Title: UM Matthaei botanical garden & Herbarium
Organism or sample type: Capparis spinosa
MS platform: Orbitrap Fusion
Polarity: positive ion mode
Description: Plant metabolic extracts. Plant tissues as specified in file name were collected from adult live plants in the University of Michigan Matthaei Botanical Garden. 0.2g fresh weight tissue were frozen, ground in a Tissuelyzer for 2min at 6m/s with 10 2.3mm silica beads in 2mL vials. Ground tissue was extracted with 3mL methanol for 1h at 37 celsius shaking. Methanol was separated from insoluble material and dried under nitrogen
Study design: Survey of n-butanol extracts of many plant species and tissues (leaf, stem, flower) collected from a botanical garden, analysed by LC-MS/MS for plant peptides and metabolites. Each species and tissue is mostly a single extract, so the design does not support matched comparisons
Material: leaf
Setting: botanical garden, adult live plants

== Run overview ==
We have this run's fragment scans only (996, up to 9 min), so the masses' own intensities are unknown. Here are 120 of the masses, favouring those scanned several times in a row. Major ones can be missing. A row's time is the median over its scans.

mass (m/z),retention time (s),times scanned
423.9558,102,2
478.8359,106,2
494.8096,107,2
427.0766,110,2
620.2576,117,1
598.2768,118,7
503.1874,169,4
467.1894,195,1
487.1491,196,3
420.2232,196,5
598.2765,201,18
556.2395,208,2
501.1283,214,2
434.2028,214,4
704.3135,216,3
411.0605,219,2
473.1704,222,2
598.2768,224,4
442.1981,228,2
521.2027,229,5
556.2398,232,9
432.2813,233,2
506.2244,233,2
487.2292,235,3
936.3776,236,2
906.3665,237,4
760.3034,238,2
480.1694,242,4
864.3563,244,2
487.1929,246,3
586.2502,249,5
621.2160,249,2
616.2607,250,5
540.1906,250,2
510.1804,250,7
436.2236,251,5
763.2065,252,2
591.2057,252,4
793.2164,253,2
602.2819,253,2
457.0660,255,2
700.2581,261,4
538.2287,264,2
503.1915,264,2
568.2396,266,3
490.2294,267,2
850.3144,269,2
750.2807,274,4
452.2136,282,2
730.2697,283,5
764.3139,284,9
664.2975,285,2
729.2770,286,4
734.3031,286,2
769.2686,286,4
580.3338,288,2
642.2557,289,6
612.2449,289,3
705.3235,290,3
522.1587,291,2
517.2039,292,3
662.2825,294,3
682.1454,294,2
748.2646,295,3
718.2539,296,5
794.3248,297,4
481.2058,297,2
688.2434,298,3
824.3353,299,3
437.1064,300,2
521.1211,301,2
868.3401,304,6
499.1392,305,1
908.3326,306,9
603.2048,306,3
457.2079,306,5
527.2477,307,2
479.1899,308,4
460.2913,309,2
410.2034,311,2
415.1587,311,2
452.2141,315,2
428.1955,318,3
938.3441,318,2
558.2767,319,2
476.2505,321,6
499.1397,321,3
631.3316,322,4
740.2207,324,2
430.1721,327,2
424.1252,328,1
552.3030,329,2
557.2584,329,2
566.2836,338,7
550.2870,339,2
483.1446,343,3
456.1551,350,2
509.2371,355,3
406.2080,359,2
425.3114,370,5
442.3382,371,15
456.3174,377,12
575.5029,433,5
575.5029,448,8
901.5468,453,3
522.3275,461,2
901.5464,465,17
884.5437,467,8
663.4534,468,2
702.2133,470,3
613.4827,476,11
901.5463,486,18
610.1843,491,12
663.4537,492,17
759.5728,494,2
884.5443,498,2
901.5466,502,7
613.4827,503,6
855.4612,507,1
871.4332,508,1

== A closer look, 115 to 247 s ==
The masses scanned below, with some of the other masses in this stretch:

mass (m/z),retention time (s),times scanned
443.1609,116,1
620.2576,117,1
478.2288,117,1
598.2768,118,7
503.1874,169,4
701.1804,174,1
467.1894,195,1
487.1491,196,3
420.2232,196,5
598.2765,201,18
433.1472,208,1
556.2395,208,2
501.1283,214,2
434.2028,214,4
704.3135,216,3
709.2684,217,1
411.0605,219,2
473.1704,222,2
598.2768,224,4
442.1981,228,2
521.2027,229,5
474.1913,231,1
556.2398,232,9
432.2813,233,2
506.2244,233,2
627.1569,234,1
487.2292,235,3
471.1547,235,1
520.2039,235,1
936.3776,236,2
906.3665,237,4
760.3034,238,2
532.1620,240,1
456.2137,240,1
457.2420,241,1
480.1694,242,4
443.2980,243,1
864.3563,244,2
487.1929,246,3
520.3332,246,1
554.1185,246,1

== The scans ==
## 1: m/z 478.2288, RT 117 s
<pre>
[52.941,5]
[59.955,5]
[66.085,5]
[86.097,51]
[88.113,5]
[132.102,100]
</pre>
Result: Best ion formula, uncertain: C21H36NO11+. This ion alone may not settle the call. Estimated probability 0.89.

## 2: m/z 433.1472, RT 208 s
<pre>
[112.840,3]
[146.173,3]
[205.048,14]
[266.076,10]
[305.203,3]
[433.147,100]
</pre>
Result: Candidate ion formulas, none certain: C20H26NaO9+, score 0.17.

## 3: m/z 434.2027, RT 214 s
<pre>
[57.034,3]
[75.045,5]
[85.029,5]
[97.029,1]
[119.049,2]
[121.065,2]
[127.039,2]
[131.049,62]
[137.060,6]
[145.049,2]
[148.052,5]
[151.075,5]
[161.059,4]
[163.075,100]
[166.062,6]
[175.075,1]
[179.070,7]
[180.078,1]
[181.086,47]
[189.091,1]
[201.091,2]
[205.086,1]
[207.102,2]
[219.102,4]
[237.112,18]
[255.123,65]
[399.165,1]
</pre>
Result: [M+NH4]+ of C19H28O10; a weak lead is COc1cc(C=CCO)ccc1OC(CO)COC1OC(CO)C(O)C(O)C1O or something close to it. Estimated probability 0.52.
Peak formulas, by exact mass:
- m/z 75.045 C3H7O2+
- m/z 85.029 C4H5O2+
- m/z 131.049 C9H7O+
- m/z 137.060 C8H9O2+
- m/z 151.075 C9H11O2+
- m/z 163.075 C10H11O2+
- m/z 179.070 C10H11O3+
- m/z 181.086 C10H13O3+
- m/z 237.112 C13H17O4+
- m/z 255.123 C13H19O5+
Possible structures for C19H28O10 [M+NH4]+ (probability):
- COc1cc(C=CCO)ccc1OC(CO)COC1OC(CO)C(O)C(O)C1O 28%
- COc1cc(C=CCOC(CO)COC2OC(CO)C(O)C(O)C2O)ccc1O 13%
- something else 59%

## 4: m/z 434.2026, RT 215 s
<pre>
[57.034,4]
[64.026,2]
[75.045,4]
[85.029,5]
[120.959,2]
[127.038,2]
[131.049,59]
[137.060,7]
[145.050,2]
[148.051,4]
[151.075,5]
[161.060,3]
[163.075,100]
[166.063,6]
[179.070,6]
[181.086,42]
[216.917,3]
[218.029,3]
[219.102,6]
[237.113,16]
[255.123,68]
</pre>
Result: [M+NH4]+ of C19H28O10; a weak lead is COc1cc(C=CCO)ccc1OC(CO)COC1OC(CO)C(O)C(O)C1O or something close to it. Estimated probability 0.52.
Peak formulas, by exact mass:
- m/z 57.034 C3H5O+
- m/z 85.029 C4H5O2+
- m/z 131.049 C9H7O+
- m/z 137.060 C8H9O2+
- m/z 151.075 C9H11O2+
- m/z 163.075 C10H11O2+
- m/z 179.070 C10H11O3+
- m/z 181.086 C10H13O3+
- m/z 219.102 C13H15O3+
- m/z 237.113 C13H17O4+
- m/z 255.123 C13H19O5+
Possible structures for C19H28O10 [M+NH4]+ (probability):
- COc1cc(C=CCO)ccc1OC(CO)COC1OC(CO)C(O)C(O)C1O 28%
- COc1cc(C=CCOC(CO)COC2OC(CO)C(O)C(O)C2O)ccc1O 13%
- something else 59%

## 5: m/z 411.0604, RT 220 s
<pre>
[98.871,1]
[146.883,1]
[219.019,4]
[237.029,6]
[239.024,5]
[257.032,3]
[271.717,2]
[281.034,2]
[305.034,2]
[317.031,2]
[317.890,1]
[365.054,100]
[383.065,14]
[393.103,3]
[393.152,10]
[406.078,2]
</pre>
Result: Mass differences fit CO to 383.065, CH2O2 to 365.054. Candidate ion formulas, none certain: C15H15N4O8S+, score 0.71. If right, neutral C15H14N4O8S, [M+H]+. Under C15H15N4O8S+: fragment formulas: 383.065 C14H15N4O7S+, 365.054 C14H13N4O6S+, 239.024 C8H7N4O3S+.

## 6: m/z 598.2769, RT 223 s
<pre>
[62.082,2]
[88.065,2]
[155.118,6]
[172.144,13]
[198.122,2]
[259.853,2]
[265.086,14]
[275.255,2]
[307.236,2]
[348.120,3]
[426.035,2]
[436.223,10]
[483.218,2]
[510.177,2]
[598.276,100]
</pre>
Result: [M+H]+ of C31H39N3O9; a weak lead is O=C1C=Cc2ccc(OC3OC(CO)C(O)C(O)C3O)c(c2)Oc2ccc(cc2)C=CC(=O)NCCCNCCCCN1 or something close to it. Estimated probability 0.52. Likely class: Organooxygen compounds.
Peak formulas, by exact mass:
- m/z 155.118 C8H15N2O+
- m/z 172.144 C8H18N3O+
- m/z 265.086 C17H13O3+
- m/z 348.120 C16H18N3O6+
- m/z 436.223 C25H30N3O4+
- m/z 483.218 C29H29N3O4+•
- m/z 510.177 C27H28NO9+ (C4H12N2 lost)
- m/z 598.276 C31H40N3O9+ precursor
Possible structures for C31H39N3O9 [M+H]+ (probability):
- O=C1C=Cc2ccc(OC3OC(CO)C(O)C(O)C3O)c(c2)Oc2ccc(cc2)C=CC(=O)NCCCNCCCCN1 36%
- O=C1C=Cc2ccc(cc2)Oc2cc(ccc2OC2OC(CO)C(O)C(O)C2O)C=CC(=O)NCCCNCCCCN1 (in silico) 5%
- something else 59%

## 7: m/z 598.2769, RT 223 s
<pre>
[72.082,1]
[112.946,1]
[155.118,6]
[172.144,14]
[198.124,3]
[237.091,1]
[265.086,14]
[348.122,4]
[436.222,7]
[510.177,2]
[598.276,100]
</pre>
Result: [M+H]+ of C31H39N3O9; a weak lead is O=C1C=Cc2ccc(OC3OC(CO)C(O)C(O)C3O)c(c2)Oc2ccc(cc2)C=CC(=O)NCCCNCCCCN1 or something close to it. Estimated probability 0.52. Likely class: Organooxygen compounds.
Peak formulas, by exact mass:
- m/z 72.082 C4H10N+
- m/z 155.118 C8H15N2O+
- m/z 172.144 C8H18N3O+
- m/z 198.124 C9H16N3O2+
- m/z 237.091 C16H13O2+
- m/z 265.086 C17H13O3+
- m/z 348.122 C21H18NO4+
- m/z 436.222 C25H30N3O4+
- m/z 510.177 C27H28NO9+ (C4H12N2 lost)
- m/z 598.276 C31H40N3O9+ precursor
Possible structures for C31H39N3O9 [M+H]+ (probability):
- O=C1C=Cc2ccc(OC3OC(CO)C(O)C(O)C3O)c(c2)Oc2ccc(cc2)C=CC(=O)NCCCNCCCCN1 37%
- O=C1C=Cc2ccc(cc2)Oc2cc(ccc2OC2OC(CO)C(O)C(O)C2O)C=CC(=O)NCCCNCCCCN1 (in silico) 5%
- something else 58%

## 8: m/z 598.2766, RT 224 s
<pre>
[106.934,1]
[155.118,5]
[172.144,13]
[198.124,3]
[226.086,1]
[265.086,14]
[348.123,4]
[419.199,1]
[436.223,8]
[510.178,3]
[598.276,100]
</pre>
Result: [M+H]+ of C31H39N3O9; a weak lead is O=C1C=Cc2ccc(OC3OC(CO)C(O)C(O)C3O)c(c2)Oc2ccc(cc2)C=CC(=O)NCCCNCCCCN1 or something close to it. Estimated probability 0.52. Likely class: Organooxygen compounds.
Peak formulas, by exact mass:
- m/z 155.118 C8H15N2O+
- m/z 172.144 C8H18N3O+
- m/z 198.124 C9H16N3O2+
- m/z 226.086 C14H12NO2+
- m/z 265.086 C17H13O3+
- m/z 348.123 C21H18NO4+
- m/z 419.199 C25H27N2O4+
- m/z 436.223 C25H30N3O4+
- m/z 510.178 C27H28NO9+ (C4H12N2 lost)
- m/z 598.276 C31H40N3O9+ precursor
Possible structures for C31H39N3O9 [M+H]+ (probability):
- O=C1C=Cc2ccc(OC3OC(CO)C(O)C(O)C3O)c(c2)Oc2ccc(cc2)C=CC(=O)NCCCNCCCCN1 37%
- O=C1C=Cc2ccc(cc2)Oc2cc(ccc2OC2OC(CO)C(O)C(O)C2O)C=CC(=O)NCCCNCCCCN1 (in silico) 5%
- something else 58%

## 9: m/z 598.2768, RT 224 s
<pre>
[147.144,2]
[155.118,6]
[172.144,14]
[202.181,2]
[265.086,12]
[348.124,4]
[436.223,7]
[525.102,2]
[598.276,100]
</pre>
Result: [M+H]+ of C31H39N3O9; a weak lead is O=C1C=Cc2ccc(OC3OC(CO)C(O)C(O)C3O)c(c2)Oc2ccc(cc2)C=CC(=O)NCCCNCCCCN1 or something close to it. Estimated probability 0.52. Likely class: Organooxygen compounds.
Peak formulas, by exact mass:
- m/z 155.118 C8H15N2O+
- m/z 172.144 C8H18N3O+
- m/z 202.181 C11H24NO2+
- m/z 265.086 C17H13O3+
- m/z 348.124 C21H18NO4+
- m/z 436.223 C25H30N3O4+
- m/z 598.276 C31H40N3O9+ precursor
Possible structures for C31H39N3O9 [M+H]+ (probability):
- O=C1C=Cc2ccc(OC3OC(CO)C(O)C(O)C3O)c(c2)Oc2ccc(cc2)C=CC(=O)NCCCNCCCCN1 36%
- O=C1C=Cc2ccc(cc2)Oc2cc(ccc2OC2OC(CO)C(O)C(O)C2O)C=CC(=O)NCCCNCCCCN1 (in silico) 5%
- something else 59%

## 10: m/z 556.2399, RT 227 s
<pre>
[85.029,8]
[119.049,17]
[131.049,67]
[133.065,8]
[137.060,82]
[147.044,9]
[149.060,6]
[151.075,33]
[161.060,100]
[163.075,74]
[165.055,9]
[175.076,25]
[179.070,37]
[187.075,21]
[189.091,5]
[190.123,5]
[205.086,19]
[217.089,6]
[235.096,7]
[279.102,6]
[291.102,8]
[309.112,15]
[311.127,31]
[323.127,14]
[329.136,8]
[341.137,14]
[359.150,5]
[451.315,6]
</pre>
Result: [M+NH4]+ of C26H34O12; a weak lead is COc1cc(C(OC2OC(CO)C(O)C(O)C2O)C(CO)Oc2ccc(C=CCO)cc2OC)ccc1O or something close to it. Estimated probability 0.53.
Peak formulas, by exact mass:
- m/z 85.029 C4H5O2+
- m/z 119.049 C8H7O+
- m/z 131.049 C9H7O+
- m/z 133.065 C9H9O+
- m/z 137.060 C8H9O2+
- m/z 147.044 C9H7O2+
- m/z 149.060 C9H9O2+
- m/z 151.075 C9H11O2+
- m/z 161.060 C10H9O2+
- m/z 163.075 C10H11O2+
- m/z 165.055 C9H9O3+
- m/z 175.076 C11H11O2+
- m/z 179.070 C10H11O3+
- m/z 187.075 C12H11O2+
- m/z 189.091 C12H13O2+
- m/z 190.123 C12H16NO+
- m/z 205.086 C12H13O3+
- m/z 235.096 C13H15O4+
- m/z 279.102 C18H15O3+
- m/z 291.102 C19H15O3+
- m/z 359.150 C20H23O6+

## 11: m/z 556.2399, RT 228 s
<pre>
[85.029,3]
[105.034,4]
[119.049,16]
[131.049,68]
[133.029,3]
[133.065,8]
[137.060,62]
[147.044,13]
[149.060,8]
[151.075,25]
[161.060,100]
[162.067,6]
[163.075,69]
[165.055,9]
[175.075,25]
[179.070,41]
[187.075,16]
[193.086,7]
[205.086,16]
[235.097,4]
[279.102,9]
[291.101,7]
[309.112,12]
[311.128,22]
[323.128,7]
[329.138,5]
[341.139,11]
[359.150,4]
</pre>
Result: [M+NH4]+ of C26H34O12; a weak lead is COc1cc(C(OC2OC(CO)C(O)C(O)C2O)C(CO)Oc2ccc(C=CCO)cc2OC)ccc1O or something close to it. Estimated probability 0.53.
Peak formulas, by exact mass:
- m/z 119.049 C8H7O+
- m/z 131.049 C9H7O+
- m/z 133.065 C9H9O+
- m/z 137.060 C8H9O2+
- m/z 147.044 C9H7O2+
- m/z 149.060 C9H9O2+
- m/z 151.075 C9H11O2+
- m/z 161.060 C10H9O2+
- m/z 163.075 C10H11O2+
- m/z 165.055 C9H9O3+
- m/z 175.075 C11H11O2+
- m/z 179.070 C10H11O3+
- m/z 187.075 C12H11O2+
- m/z 193.086 C11H13O3+
- m/z 205.086 C12H13O3+
- m/z 235.097 C13H15O4+
- m/z 279.102 C18H15O3+
- m/z 291.101 C19H15O3+
- m/z 329.138 C19H21O5+

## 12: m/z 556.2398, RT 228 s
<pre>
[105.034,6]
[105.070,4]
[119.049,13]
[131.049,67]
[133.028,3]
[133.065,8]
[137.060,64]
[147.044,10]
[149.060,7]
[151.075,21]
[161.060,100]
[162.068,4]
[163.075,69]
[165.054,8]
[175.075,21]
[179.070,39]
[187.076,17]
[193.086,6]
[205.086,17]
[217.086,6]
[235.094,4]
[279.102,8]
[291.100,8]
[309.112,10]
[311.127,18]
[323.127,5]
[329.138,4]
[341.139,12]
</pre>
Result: [M+NH4]+ of C26H34O12; a weak lead is COc1cc(C(OC2OC(CO)C(O)C(O)C2O)C(CO)Oc2ccc(C=CCO)cc2OC)ccc1O or something close to it. Estimated probability 0.53.
Peak formulas, by exact mass:
- m/z 105.034 C7H5O+
- m/z 119.049 C8H7O+
- m/z 131.049 C9H7O+
- m/z 133.065 C9H9O+
- m/z 137.060 C8H9O2+
- m/z 147.044 C9H7O2+
- m/z 149.060 C9H9O2+
- m/z 151.075 C9H11O2+
- m/z 161.060 C10H9O2+
- m/z 163.075 C10H11O2+
- m/z 165.054 C9H9O3+
- m/z 175.075 C11H11O2+
- m/z 179.070 C10H11O3+
- m/z 187.076 C12H11O2+
- m/z 193.086 C11H13O3+
- m/z 205.086 C12H13O3+
- m/z 217.086 C13H13O3+
- m/z 279.102 C18H15O3+
- m/z 329.138 C19H21O5+

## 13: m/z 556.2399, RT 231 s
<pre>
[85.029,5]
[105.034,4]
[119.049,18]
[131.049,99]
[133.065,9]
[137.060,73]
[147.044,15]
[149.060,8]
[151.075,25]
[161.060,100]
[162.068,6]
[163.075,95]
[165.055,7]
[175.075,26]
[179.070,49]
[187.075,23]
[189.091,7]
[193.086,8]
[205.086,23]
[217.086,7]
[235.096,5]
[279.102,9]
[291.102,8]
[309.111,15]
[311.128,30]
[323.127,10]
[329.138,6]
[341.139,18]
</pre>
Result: [M+NH4]+ of C26H34O12; a weak lead is COc1cc(C(OC2OC(CO)C(O)C(O)C2O)C(CO)Oc2ccc(C=CCO)cc2OC)ccc1O or something close to it. Estimated probability 0.53.
Peak formulas, by exact mass:
- m/z 85.029 C4H5O2+
- m/z 105.034 C7H5O+
- m/z 119.049 C8H7O+
- m/z 131.049 C9H7O+
- m/z 133.065 C9H9O+
- m/z 137.060 C8H9O2+
- m/z 147.044 C9H7O2+
- m/z 149.060 C9H9O2+
- m/z 151.075 C9H11O2+
- m/z 161.060 C10H9O2+
- m/z 163.075 C10H11O2+
- m/z 165.055 C9H9O3+
- m/z 175.075 C11H11O2+
- m/z 179.070 C10H11O3+
- m/z 187.075 C12H11O2+
- m/z 189.091 C12H13O2+
- m/z 193.086 C11H13O3+
- m/z 205.086 C12H13O3+
- m/z 217.086 C13H13O3+
- m/z 235.096 C13H15O4+
- m/z 279.102 C18H15O3+
- m/z 291.102 C19H15O3+
- m/z 329.138 C19H21O5+

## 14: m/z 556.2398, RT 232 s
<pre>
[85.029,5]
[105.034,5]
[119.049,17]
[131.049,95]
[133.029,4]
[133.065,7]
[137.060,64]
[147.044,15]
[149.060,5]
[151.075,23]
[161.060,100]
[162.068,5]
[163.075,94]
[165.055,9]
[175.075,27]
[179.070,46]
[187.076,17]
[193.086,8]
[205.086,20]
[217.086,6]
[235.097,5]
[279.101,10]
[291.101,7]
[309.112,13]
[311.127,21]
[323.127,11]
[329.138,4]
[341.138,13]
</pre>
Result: [M+NH4]+ of C26H34O12; a weak lead is COc1cc(C(OC2OC(CO)C(O)C(O)C2O)C(CO)Oc2ccc(C=CCO)cc2OC)ccc1O or something close to it. Estimated probability 0.53.
Peak formulas, by exact mass:
- m/z 85.029 C4H5O2+
- m/z 105.034 C7H5O+
- m/z 119.049 C8H7O+
- m/z 131.049 C9H7O+
- m/z 133.065 C9H9O+
- m/z 137.060 C8H9O2+
- m/z 147.044 C9H7O2+
- m/z 149.060 C9H9O2+
- m/z 151.075 C9H11O2+
- m/z 161.060 C10H9O2+
- m/z 163.075 C10H11O2+
- m/z 165.055 C9H9O3+
- m/z 175.075 C11H11O2+
- m/z 179.070 C10H11O3+
- m/z 187.076 C12H11O2+
- m/z 193.086 C11H13O3+
- m/z 205.086 C12H13O3+
- m/z 217.086 C13H13O3+
- m/z 235.097 C13H15O4+
- m/z 279.101 C18H15O3+
- m/z 291.101 C19H15O3+
- m/z 329.138 C19H21O5+

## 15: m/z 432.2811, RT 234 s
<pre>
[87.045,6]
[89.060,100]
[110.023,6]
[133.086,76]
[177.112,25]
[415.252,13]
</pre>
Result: Likely Nonaethylene glycol, OCCOCCOCCOCCOCCOCCOCCOCCOCCO (C18H38O10, [M+NH4]+). Estimated probability 0.88. Likely class: Organooxygen compounds.
Peak formulas, by exact mass:
- m/z 87.045 C4H7O2+
- m/z 89.060 C4H9O2+ from *CCOCCO
- m/z 133.086 C6H13O3+ from *CCOCCOCCO
- m/z 177.112 C8H17O4+ from *CCOCCOCCOCCO
Possible structures for C18H38O10 [M+NH4]+ (probability):
- Nonaethylene glycol, OCCOCCOCCOCCOCCOCCOCCOCCOCCO 88%
- something else 12%

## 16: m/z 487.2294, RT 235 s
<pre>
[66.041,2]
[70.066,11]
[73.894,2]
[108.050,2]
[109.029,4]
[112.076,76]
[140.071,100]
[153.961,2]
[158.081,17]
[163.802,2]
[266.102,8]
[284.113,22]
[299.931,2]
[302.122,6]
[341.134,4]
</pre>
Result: Candidate ion formulas, none certain: C22H35N2O10+, score 0.58. Under C22H35N2O10+: peaks explained: 341.134 C15H21N2O7+, 284.113 C13H18NO6+, 266.102 C13H16NO5+, 158.081 C7H12NO3+, 140.071 C7H10NO2+, 112.076 C6H10NO+, 70.066 C4H8N+.

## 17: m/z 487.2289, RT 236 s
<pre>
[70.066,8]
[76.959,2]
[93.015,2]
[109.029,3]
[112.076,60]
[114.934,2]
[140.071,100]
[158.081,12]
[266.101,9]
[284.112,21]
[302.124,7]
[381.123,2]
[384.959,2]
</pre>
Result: Candidate ion formulas, none certain: C22H35N2O10+, score 0.56. Under C22H35N2O10+: fragment formulas: 302.124 C13H20NO7+, 284.112 C13H18NO6+, 158.081 C7H12NO3+, 140.071 C7H10NO2+, 112.076 C6H10NO+, 70.066 C4H8N+.

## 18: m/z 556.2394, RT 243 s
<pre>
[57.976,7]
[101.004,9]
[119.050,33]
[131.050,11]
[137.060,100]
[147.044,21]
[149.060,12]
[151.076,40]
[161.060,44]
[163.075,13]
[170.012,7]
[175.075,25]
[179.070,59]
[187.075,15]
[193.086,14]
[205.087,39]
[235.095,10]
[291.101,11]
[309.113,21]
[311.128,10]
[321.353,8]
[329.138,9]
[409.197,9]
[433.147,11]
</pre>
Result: [M+NH4]+ of C26H34O12; a weak lead is COc1cc(C(OC2OC(CO)C(O)C(O)C2O)C(CO)Oc2ccc(C=CCO)cc2OC)ccc1O or something close to it. Estimated probability 0.52.
Peak formulas, by exact mass:
- m/z 119.050 C8H7O+
- m/z 131.050 C9H7O+
- m/z 137.060 C8H9O2+
- m/z 147.044 C9H7O2+
- m/z 149.060 C9H9O2+
- m/z 151.076 C9H11O2+
- m/z 161.060 C10H9O2+
- m/z 163.075 C10H11O2+
- m/z 175.075 C11H11O2+
- m/z 179.070 C10H11O3+
- m/z 187.075 C12H11O2+
- m/z 193.086 C11H13O3+
- m/z 291.101 C19H15O3+
- m/z 329.138 C19H21O5+

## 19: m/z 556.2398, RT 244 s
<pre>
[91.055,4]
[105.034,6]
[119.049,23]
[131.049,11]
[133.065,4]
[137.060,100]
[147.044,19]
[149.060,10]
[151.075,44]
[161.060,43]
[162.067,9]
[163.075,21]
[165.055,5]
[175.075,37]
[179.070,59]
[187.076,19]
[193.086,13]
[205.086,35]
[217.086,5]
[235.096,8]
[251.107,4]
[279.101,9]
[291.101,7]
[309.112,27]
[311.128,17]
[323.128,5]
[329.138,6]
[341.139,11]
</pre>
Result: [M+NH4]+ of C26H34O12; a weak lead is COc1cc(C(OC2OC(CO)C(O)C(O)C2O)C(CO)Oc2ccc(C=CCO)cc2OC)ccc1O or something close to it. Estimated probability 0.53.
Peak formulas, by exact mass:
- m/z 105.034 C7H5O+
- m/z 119.049 C8H7O+
- m/z 131.049 C9H7O+
- m/z 137.060 C8H9O2+
- m/z 147.044 C9H7O2+
- m/z 149.060 C9H9O2+
- m/z 151.075 C9H11O2+
- m/z 161.060 C10H9O2+
- m/z 163.075 C10H11O2+
- m/z 165.055 C9H9O3+
- m/z 175.075 C11H11O2+
- m/z 179.070 C10H11O3+
- m/z 187.076 C12H11O2+
- m/z 193.086 C11H13O3+
- m/z 205.086 C12H13O3+
- m/z 217.086 C13H13O3+
- m/z 235.096 C13H15O4+
- m/z 251.107 C17H15O2+
- m/z 279.101 C18H15O3+
- m/z 291.101 C19H15O3+
- m/z 329.138 C19H21O5+

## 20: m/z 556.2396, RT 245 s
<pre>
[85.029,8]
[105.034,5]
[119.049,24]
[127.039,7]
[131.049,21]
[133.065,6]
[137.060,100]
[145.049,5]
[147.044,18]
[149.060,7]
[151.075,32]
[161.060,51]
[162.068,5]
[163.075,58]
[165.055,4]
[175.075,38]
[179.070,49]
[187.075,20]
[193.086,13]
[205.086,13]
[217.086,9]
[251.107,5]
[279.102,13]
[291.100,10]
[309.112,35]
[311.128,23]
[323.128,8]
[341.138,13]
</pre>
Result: [M+NH4]+ of C26H34O12; a weak lead is COc1cc(C(OC2OC(CO)C(O)C(O)C2O)C(CO)Oc2ccc(C=CCO)cc2OC)ccc1O or something close to it. Estimated probability 0.53.
Peak formulas, by exact mass:
- m/z 85.029 C4H5O2+
- m/z 105.034 C7H5O+
- m/z 119.049 C8H7O+
- m/z 127.039 C6H7O3+
- m/z 131.049 C9H7O+
- m/z 133.065 C9H9O+
- m/z 137.060 C8H9O2+
- m/z 145.049 C6H9O4+
- m/z 147.044 C9H7O2+
- m/z 149.060 C9H9O2+
- m/z 151.075 C9H11O2+
- m/z 161.060 C10H9O2+
- m/z 163.075 C10H11O2+
- m/z 165.055 C9H9O3+
- m/z 175.075 C11H11O2+
- m/z 179.070 C10H11O3+
- m/z 187.075 C12H11O2+
- m/z 193.086 C11H13O3+
- m/z 205.086 C12H13O3+
- m/z 217.086 C13H13O3+
- m/z 251.107 C17H15O2+
- m/z 279.102 C18H15O3+

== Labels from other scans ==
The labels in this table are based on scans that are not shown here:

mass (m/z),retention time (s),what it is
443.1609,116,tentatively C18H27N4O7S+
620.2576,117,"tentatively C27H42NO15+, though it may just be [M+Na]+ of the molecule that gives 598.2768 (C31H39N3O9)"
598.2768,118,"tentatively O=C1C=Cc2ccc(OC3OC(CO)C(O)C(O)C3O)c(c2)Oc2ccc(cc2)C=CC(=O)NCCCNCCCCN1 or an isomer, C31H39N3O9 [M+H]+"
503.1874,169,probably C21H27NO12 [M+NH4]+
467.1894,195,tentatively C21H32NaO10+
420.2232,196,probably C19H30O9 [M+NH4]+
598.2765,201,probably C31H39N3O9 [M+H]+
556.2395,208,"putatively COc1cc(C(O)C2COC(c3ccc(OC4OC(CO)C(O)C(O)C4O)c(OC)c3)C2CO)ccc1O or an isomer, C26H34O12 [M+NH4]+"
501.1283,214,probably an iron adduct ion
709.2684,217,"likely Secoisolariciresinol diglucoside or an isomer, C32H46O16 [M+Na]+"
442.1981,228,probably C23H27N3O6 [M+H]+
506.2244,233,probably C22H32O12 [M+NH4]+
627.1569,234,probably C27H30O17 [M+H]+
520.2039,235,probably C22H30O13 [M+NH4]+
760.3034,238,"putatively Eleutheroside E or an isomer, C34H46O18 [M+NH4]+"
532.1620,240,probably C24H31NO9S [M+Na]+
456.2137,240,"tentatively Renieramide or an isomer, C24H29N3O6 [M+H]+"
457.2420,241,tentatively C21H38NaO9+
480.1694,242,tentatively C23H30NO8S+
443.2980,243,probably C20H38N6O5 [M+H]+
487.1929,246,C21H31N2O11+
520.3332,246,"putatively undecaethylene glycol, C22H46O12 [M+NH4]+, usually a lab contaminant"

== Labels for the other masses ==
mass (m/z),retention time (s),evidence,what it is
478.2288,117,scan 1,tentatively C21H36NO11+
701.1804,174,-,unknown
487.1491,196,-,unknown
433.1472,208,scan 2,unknown
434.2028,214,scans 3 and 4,"tentatively COc1cc(C=CCO)ccc1OC(CO)COC1OC(CO)C(O)C(O)C1O or an isomer, C19H28O10 [M+NH4]+"
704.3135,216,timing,probably [M+NH4]+ of the molecule that gives 709.2684 (likely Secoisolariciresinol diglucoside or an isomer)
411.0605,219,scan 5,unknown
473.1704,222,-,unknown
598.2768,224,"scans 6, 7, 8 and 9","tentatively O=C1C=Cc2ccc(OC3OC(CO)C(O)C(O)C3O)c(c2)Oc2ccc(cc2)C=CC(=O)NCCCNCCCCN1 or an isomer, C31H39N3O9 [M+H]+"
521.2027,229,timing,probably [M+H-H2O]+ of the molecule that gives 556.2398 (C26H34O12)
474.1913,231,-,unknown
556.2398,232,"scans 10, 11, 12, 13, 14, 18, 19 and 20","tentatively COc1cc(C(OC2OC(CO)C(O)C(O)C2O)C(CO)Oc2ccc(C=CCO)cc2OC)ccc1O or an isomer, C26H34O12 [M+NH4]+"
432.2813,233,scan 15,"likely Nonaethylene glycol, C18H38O10 [M+NH4]+, usually a lab contaminant"
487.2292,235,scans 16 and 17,unknown
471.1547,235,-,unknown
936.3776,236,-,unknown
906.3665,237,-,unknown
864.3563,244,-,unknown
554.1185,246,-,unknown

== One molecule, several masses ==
- At 217 s, 2 masses probably come from one molecule, likely Secoisolariciresinol diglucoside or an isomer (C32H46O16): 709.2684 [M+Na]+ and 704.3135 [M+NH4]+.
- At 232 s, 2 masses probably come from one molecule, tentatively COc1cc(C(OC2OC(CO)C(O)C(O)C2O)C(CO)Oc2ccc(C=CCO)cc2OC)ccc1O or an isomer (C26H34O12): 556.2398 [M+NH4]+ and 521.2027 [M+H-H2O]+.